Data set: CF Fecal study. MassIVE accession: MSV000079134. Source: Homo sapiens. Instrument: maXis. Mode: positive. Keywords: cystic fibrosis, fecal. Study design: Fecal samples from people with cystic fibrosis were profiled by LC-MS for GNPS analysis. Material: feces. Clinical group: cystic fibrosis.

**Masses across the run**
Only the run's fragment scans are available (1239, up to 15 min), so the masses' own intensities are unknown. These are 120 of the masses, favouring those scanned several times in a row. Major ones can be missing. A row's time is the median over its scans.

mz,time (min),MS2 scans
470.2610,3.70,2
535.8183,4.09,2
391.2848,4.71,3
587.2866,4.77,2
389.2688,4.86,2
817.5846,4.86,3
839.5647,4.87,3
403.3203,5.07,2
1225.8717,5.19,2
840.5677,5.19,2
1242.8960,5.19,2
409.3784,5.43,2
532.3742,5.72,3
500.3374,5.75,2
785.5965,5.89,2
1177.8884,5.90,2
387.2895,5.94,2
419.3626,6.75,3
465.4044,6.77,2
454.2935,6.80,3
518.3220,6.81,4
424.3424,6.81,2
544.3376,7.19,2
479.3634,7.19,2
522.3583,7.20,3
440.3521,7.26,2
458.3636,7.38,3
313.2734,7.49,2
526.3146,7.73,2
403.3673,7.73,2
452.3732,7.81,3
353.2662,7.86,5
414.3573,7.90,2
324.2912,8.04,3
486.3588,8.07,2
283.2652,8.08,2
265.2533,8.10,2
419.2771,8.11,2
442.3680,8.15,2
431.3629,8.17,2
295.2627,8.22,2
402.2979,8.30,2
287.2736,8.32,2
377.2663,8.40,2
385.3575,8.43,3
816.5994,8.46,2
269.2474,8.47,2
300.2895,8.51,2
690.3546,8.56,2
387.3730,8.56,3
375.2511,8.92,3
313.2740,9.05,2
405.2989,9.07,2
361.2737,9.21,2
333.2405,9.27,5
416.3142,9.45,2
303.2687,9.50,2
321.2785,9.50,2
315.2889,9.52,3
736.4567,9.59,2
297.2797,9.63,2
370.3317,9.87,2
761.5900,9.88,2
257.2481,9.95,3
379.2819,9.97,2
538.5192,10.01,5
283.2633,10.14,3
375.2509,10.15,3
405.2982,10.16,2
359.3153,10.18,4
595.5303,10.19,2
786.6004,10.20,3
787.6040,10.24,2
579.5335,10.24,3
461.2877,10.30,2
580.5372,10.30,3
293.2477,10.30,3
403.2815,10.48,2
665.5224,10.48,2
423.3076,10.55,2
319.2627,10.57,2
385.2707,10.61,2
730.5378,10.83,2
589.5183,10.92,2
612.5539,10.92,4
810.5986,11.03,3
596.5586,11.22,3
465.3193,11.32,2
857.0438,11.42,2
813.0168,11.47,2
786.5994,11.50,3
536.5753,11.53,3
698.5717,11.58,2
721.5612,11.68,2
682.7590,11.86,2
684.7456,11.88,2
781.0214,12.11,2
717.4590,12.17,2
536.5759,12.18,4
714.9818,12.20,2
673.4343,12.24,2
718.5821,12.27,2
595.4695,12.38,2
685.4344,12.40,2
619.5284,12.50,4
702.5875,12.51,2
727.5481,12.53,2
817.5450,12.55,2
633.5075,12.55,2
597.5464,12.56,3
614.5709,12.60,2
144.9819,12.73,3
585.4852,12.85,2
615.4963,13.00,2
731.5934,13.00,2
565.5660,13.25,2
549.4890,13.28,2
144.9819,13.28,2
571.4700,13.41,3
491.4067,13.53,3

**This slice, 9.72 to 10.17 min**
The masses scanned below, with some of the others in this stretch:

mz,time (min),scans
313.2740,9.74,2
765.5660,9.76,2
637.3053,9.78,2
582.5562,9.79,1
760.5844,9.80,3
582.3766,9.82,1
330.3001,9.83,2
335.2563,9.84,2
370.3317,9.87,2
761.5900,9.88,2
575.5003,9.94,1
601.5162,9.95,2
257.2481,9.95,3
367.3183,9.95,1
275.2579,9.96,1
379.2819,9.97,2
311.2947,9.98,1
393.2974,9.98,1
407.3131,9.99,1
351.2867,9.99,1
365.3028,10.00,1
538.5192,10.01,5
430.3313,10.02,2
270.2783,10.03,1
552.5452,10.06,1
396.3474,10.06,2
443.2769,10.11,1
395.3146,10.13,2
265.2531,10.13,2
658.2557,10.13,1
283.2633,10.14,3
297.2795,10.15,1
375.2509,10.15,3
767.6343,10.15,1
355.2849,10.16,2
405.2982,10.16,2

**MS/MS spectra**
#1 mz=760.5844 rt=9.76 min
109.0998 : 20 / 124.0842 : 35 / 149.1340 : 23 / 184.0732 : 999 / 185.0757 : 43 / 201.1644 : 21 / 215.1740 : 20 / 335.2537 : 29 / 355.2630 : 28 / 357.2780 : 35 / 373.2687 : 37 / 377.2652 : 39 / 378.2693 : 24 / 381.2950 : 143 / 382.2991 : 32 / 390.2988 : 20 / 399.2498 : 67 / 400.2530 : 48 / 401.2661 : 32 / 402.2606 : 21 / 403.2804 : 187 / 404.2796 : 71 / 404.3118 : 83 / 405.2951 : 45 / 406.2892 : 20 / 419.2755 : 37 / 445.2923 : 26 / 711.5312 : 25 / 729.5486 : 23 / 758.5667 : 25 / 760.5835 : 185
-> [M+H]+ of PC 34:1, C42H82NO8P (rule-based lipid annotation).
Peaks: 184.0732 C5H15NO4P+; 399.2498 C18H40O7P+; 404.2796 C24H38NO4+; 760.5835 C42H83NO8P+ (precursor)

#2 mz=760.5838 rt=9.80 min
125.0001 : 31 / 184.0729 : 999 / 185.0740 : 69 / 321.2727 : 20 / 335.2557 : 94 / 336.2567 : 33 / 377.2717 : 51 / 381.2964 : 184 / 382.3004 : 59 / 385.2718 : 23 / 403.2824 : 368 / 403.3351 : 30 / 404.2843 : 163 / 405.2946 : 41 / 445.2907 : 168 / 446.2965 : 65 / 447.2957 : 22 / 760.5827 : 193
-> Lipid: PC 34:1 (C42H82NO8P, [M+H]+).
Peaks: 184.0729 C5H15NO4P+; 335.2557 C21H35O3+; 403.2824 C25H39O4+; 445.2907 C20H46O8P+; 760.5827 C42H83NO8P+ (precursor)

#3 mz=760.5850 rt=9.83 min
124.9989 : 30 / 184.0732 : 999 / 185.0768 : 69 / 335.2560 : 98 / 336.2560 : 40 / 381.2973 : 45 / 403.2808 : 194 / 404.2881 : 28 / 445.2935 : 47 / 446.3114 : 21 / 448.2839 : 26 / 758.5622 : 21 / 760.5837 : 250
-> [M+H]+ of PC 34:1, C42H82NO8P (rule-based lipid annotation).
Peaks: 184.0732 C5H15NO4P+; 335.2560 C21H35O3+; 381.2973 C23H41O4+; 445.2935 C20H46O8P+; 760.5837 C42H83NO8P+ (precursor)

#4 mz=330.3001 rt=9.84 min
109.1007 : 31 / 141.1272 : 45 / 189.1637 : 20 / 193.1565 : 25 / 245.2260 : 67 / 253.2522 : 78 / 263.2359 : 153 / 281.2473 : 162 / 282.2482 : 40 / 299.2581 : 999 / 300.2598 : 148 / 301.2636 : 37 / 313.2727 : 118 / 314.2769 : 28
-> Ion C19H40NO3+, likely [M+NH4]+ of C19H36O3; structure open. (p = 0.97). Likely class: Fatty Acyls.
Candidates for C19H36O3 [M+NH4]+, with the chance of each: Methyl 10-oxooctadecanoate, CCCCCCCCC(=O)CCCCCCCCC(=O)OC, p=0.26; Methyl 12-oxooctadecanoate, CCCCCCC(=O)CCCCCCCCCCC(=O)OC, p=0.05; Methyl 9-oxooctadecanoate, CCCCCCCCCC(=O)CCCCCCCC(=O)OC, p=0.03; none of these, p=0.66
Peaks: 141.1272 C9H17O+; 245.2260 C18H29+; 253.2522 C17H33O+; 263.2359 C18H31O+; 281.2473 C18H33O2+; 299.2581 C18H35O3+; 313.2727 C19H37O3+

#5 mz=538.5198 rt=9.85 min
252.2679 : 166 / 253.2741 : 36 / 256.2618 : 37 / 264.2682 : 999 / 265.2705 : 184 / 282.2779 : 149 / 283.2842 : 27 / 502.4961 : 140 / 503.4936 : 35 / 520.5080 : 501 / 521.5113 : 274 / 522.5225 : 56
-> ceramide; Cer 18:1;O2/16:0; C34H67NO3; [M+H]+.
Peaks: 252.2679 C17H34N+; 264.2682 C18H34N+; 282.2779 C18H36NO+; 502.4961 C34H64NO+; 520.5080 C34H66NO2+

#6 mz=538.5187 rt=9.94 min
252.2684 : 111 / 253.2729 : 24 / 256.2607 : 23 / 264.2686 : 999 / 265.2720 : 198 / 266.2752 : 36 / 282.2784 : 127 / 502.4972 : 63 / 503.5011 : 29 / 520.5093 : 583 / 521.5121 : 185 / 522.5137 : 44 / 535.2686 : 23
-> Level 3: Cer 18:1;O2/16:0 | C34H67NO3 | [M+H]+.
Peaks: 252.2684 C17H34N+; 264.2686 C18H34N+; 282.2784 C18H36NO+; 502.4972 C34H64NO+; 520.5093 C34H66NO2+

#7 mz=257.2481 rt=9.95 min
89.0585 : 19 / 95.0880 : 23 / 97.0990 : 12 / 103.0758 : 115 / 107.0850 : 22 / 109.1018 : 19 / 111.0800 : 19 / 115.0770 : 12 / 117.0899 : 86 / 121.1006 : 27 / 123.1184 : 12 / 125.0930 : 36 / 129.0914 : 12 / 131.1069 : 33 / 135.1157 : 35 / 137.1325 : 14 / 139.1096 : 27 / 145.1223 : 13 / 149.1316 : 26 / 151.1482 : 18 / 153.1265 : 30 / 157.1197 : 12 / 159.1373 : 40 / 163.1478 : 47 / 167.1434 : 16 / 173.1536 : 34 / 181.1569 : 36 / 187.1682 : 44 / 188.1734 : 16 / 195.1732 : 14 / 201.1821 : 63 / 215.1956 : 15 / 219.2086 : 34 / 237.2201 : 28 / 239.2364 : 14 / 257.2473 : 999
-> Ion C16H33O2+, likely [M+H]+ of C16H32O2; structure open. (p = 0.89). Likely class: Fatty Acyls.
Candidates for C16H32O2 [M+H]+, with the chance of each: Methyl pentadecanoate, CCCCCCCCCCCCCCC(=O)OC, p=0.47; none of these, p=0.53
Peaks: 103.0758 C5H11O2+; 107.0850 C8H11+; 109.1018 C8H13+; 111.0800 C7H11O+; 117.0899 C6H13O2+; 121.1006 C9H13+; 129.0914 C7H13O2+; 131.1069 C7H15O2+; 135.1157 C10H15+; 137.1325 C10H17+; 145.1223 C8H17O2+; 159.1373 C9H19O2+; 173.1536 C10H21O2+; 187.1682 C11H23O2+; 195.1732 C13H23O+; 239.2364 C16H31O+; 257.2473 C16H33O2+ (precursor)

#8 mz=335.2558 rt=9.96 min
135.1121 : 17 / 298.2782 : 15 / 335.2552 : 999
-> Comes out with scan 4, and together they fit one molecule, C19H36O3, as [M+NH4]+ there and [M+Na]+ here. That would make the ion C19H36NaO3+.

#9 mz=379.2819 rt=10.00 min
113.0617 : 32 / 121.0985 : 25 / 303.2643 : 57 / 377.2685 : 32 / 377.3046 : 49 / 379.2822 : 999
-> Ion formula probably C21H40NaO4+.

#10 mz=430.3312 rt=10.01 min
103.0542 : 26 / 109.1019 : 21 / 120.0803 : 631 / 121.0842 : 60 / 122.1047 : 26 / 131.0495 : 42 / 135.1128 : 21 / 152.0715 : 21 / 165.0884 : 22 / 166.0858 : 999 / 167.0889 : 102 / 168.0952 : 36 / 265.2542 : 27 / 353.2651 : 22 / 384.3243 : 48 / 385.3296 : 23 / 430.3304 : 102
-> A weak lead: FA 18:1 amide of phenylalanine, C27H43NO3, [M+H]+. (p = 0.52).
Peaks: 120.0803 C8H10N+; 131.0495 C9H7O+; 166.0858 C9H12NO2+; 384.3243 C26H42NO+; 430.3304 C27H44NO3+ (precursor)

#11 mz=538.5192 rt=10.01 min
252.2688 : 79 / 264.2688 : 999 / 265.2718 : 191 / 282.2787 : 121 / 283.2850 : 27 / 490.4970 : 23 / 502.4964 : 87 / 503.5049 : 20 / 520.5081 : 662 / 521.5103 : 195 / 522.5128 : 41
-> Lipid: Cer 18:1;O2/16:0 (C34H67NO3, [M+H]+).
Peaks: 252.2688 C17H34N+; 264.2688 C18H34N+; 282.2787 C18H36NO+; 502.4964 C34H64NO+; 520.5081 C34H66NO2+

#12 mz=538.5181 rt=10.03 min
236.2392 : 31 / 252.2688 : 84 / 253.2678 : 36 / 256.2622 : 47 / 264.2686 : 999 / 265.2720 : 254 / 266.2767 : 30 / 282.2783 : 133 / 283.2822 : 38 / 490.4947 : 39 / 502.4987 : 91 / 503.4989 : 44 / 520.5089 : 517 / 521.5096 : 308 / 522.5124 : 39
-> Fragments are those of a ceramide. Mass fits Cer 18:1;O2/16:0, C34H67NO3, as [M+H]+.
Peaks: 252.2688 C17H34N+; 256.2622 C16H34NO+; 264.2686 C18H34N+; 282.2783 C18H36NO+; 502.4987 C34H64NO+; 520.5089 C34H66NO2+

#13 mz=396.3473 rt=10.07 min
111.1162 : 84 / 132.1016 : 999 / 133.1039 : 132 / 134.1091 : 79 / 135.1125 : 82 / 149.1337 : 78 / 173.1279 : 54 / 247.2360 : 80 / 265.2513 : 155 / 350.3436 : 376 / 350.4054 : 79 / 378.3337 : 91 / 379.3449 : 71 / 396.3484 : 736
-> A weak lead: FA 18:1 amide of leucine, C24H45NO3, [M+H]+. (p = 0.64).
Peaks: 111.1162 C8H15+; 132.1016 C6H14NO2+; 265.2513 C18H33O+; 378.3337 C24H44NO2+; 396.3484 C24H46NO3+ (precursor)

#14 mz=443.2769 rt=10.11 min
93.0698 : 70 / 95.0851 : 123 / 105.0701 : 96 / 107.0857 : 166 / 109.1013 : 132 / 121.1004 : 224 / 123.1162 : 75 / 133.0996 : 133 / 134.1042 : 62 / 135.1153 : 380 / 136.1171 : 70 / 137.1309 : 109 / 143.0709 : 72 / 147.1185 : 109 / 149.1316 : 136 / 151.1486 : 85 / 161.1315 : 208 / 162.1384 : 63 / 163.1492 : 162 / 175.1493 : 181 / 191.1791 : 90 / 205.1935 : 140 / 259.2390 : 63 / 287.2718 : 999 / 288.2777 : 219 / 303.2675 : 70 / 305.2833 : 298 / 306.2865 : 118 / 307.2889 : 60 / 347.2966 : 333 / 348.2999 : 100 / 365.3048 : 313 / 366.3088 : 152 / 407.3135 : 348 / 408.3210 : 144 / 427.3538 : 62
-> Ion formula probably C25H40NaO5+. This scan alone may not settle the call.

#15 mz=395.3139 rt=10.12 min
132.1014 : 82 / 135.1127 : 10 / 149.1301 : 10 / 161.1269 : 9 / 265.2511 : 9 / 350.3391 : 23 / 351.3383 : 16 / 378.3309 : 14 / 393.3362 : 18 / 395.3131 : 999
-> Composition C22H44NaO4+; not identified further. This ion alone may not settle the call.

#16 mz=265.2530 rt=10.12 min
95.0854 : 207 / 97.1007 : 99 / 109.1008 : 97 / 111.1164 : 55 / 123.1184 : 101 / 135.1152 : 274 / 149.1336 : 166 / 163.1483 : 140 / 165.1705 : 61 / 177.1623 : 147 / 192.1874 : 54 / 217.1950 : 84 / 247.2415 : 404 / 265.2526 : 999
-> Ion C18H33O+, likely [M+H-H2O]+ of C18H34O2; structure open. (p = 0.77). Likely class: Fatty Acyls.
Peaks: 95.0854 C7H11+; 97.1007 C7H13+; 109.1008 C8H13+; 111.1164 C8H15+; 163.1483 C12H19+; 217.1950 C16H25+; 247.2415 C18H31+; 265.2526 C18H33O+ (precursor)

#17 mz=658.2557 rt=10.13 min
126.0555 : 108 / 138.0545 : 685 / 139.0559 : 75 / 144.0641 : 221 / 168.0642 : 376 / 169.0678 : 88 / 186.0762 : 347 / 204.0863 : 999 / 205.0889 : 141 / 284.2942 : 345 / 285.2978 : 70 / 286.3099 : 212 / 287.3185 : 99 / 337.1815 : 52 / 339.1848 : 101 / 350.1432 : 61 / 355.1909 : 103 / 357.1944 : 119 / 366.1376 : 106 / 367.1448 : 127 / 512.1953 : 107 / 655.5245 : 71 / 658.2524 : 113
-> Composition C26H44NO18+; not identified further. (p = 0.99). Likely class: Organooxygen compounds.
Peaks: 126.0555 C6H8NO2+; 138.0545 C7H8NO2+; 168.0642 C8H10NO3+; 186.0762 C8H12NO4+; 204.0863 C8H14NO5+; 284.2942 C18H38NO+; 286.3099 C18H40NO+; 350.1432 C14H24NO9+; 355.1909 C22H27O4+; 357.1944 C21H27NO4+•; 366.1376 C14H24NO10+; 512.1953 C20H34NO14+; 658.2524 C26H44NO18+ (precursor)

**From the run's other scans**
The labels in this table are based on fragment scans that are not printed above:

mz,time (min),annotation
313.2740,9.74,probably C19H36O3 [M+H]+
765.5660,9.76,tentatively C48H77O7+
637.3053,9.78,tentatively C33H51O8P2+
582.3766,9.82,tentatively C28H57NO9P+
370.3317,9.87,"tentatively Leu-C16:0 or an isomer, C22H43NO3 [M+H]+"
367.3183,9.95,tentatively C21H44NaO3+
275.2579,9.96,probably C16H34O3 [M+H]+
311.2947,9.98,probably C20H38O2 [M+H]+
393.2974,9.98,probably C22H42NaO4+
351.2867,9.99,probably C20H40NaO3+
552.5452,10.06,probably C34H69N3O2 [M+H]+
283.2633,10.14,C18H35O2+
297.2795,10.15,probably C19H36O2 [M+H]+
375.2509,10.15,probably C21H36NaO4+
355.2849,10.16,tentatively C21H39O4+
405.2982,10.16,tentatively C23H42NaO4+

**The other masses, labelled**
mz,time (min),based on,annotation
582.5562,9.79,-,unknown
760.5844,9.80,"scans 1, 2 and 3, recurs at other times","PC 34:1, C42H82NO8P [M+H]+ (perhaps background, or a peak's tail)"
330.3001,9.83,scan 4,probably C19H36O3 [M+NH4]+
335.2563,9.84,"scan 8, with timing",probably [M+Na]+ of the molecule that gives 330.3001 (C19H36O3)
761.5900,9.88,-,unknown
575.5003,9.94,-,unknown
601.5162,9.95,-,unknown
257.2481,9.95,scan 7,probably C16H32O2 [M+H]+
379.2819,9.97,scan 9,tentatively C21H40NaO4+
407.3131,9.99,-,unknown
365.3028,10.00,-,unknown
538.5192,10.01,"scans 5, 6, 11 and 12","Cer 18:1;O2/16:0, C34H67NO3 [M+H]+"
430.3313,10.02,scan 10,"tentatively FA 18:1 amide of phenylalanine, C27H43NO3 [M+H]+"
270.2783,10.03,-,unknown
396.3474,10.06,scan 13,"tentatively FA 18:1 amide of leucine, C24H45NO3 [M+H]+"
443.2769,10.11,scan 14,tentatively C25H40NaO5+
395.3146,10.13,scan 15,probably C22H44NaO4+
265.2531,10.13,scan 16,probably C18H34O2 [M+H-H2O]+
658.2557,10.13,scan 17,C26H44NO18+
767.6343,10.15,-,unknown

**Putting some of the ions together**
- At 9.83 min, 2 masses probably come from one molecule, C19H36O3: 330.3001 [M+NH4]+ and 335.2563 [M+Na]+.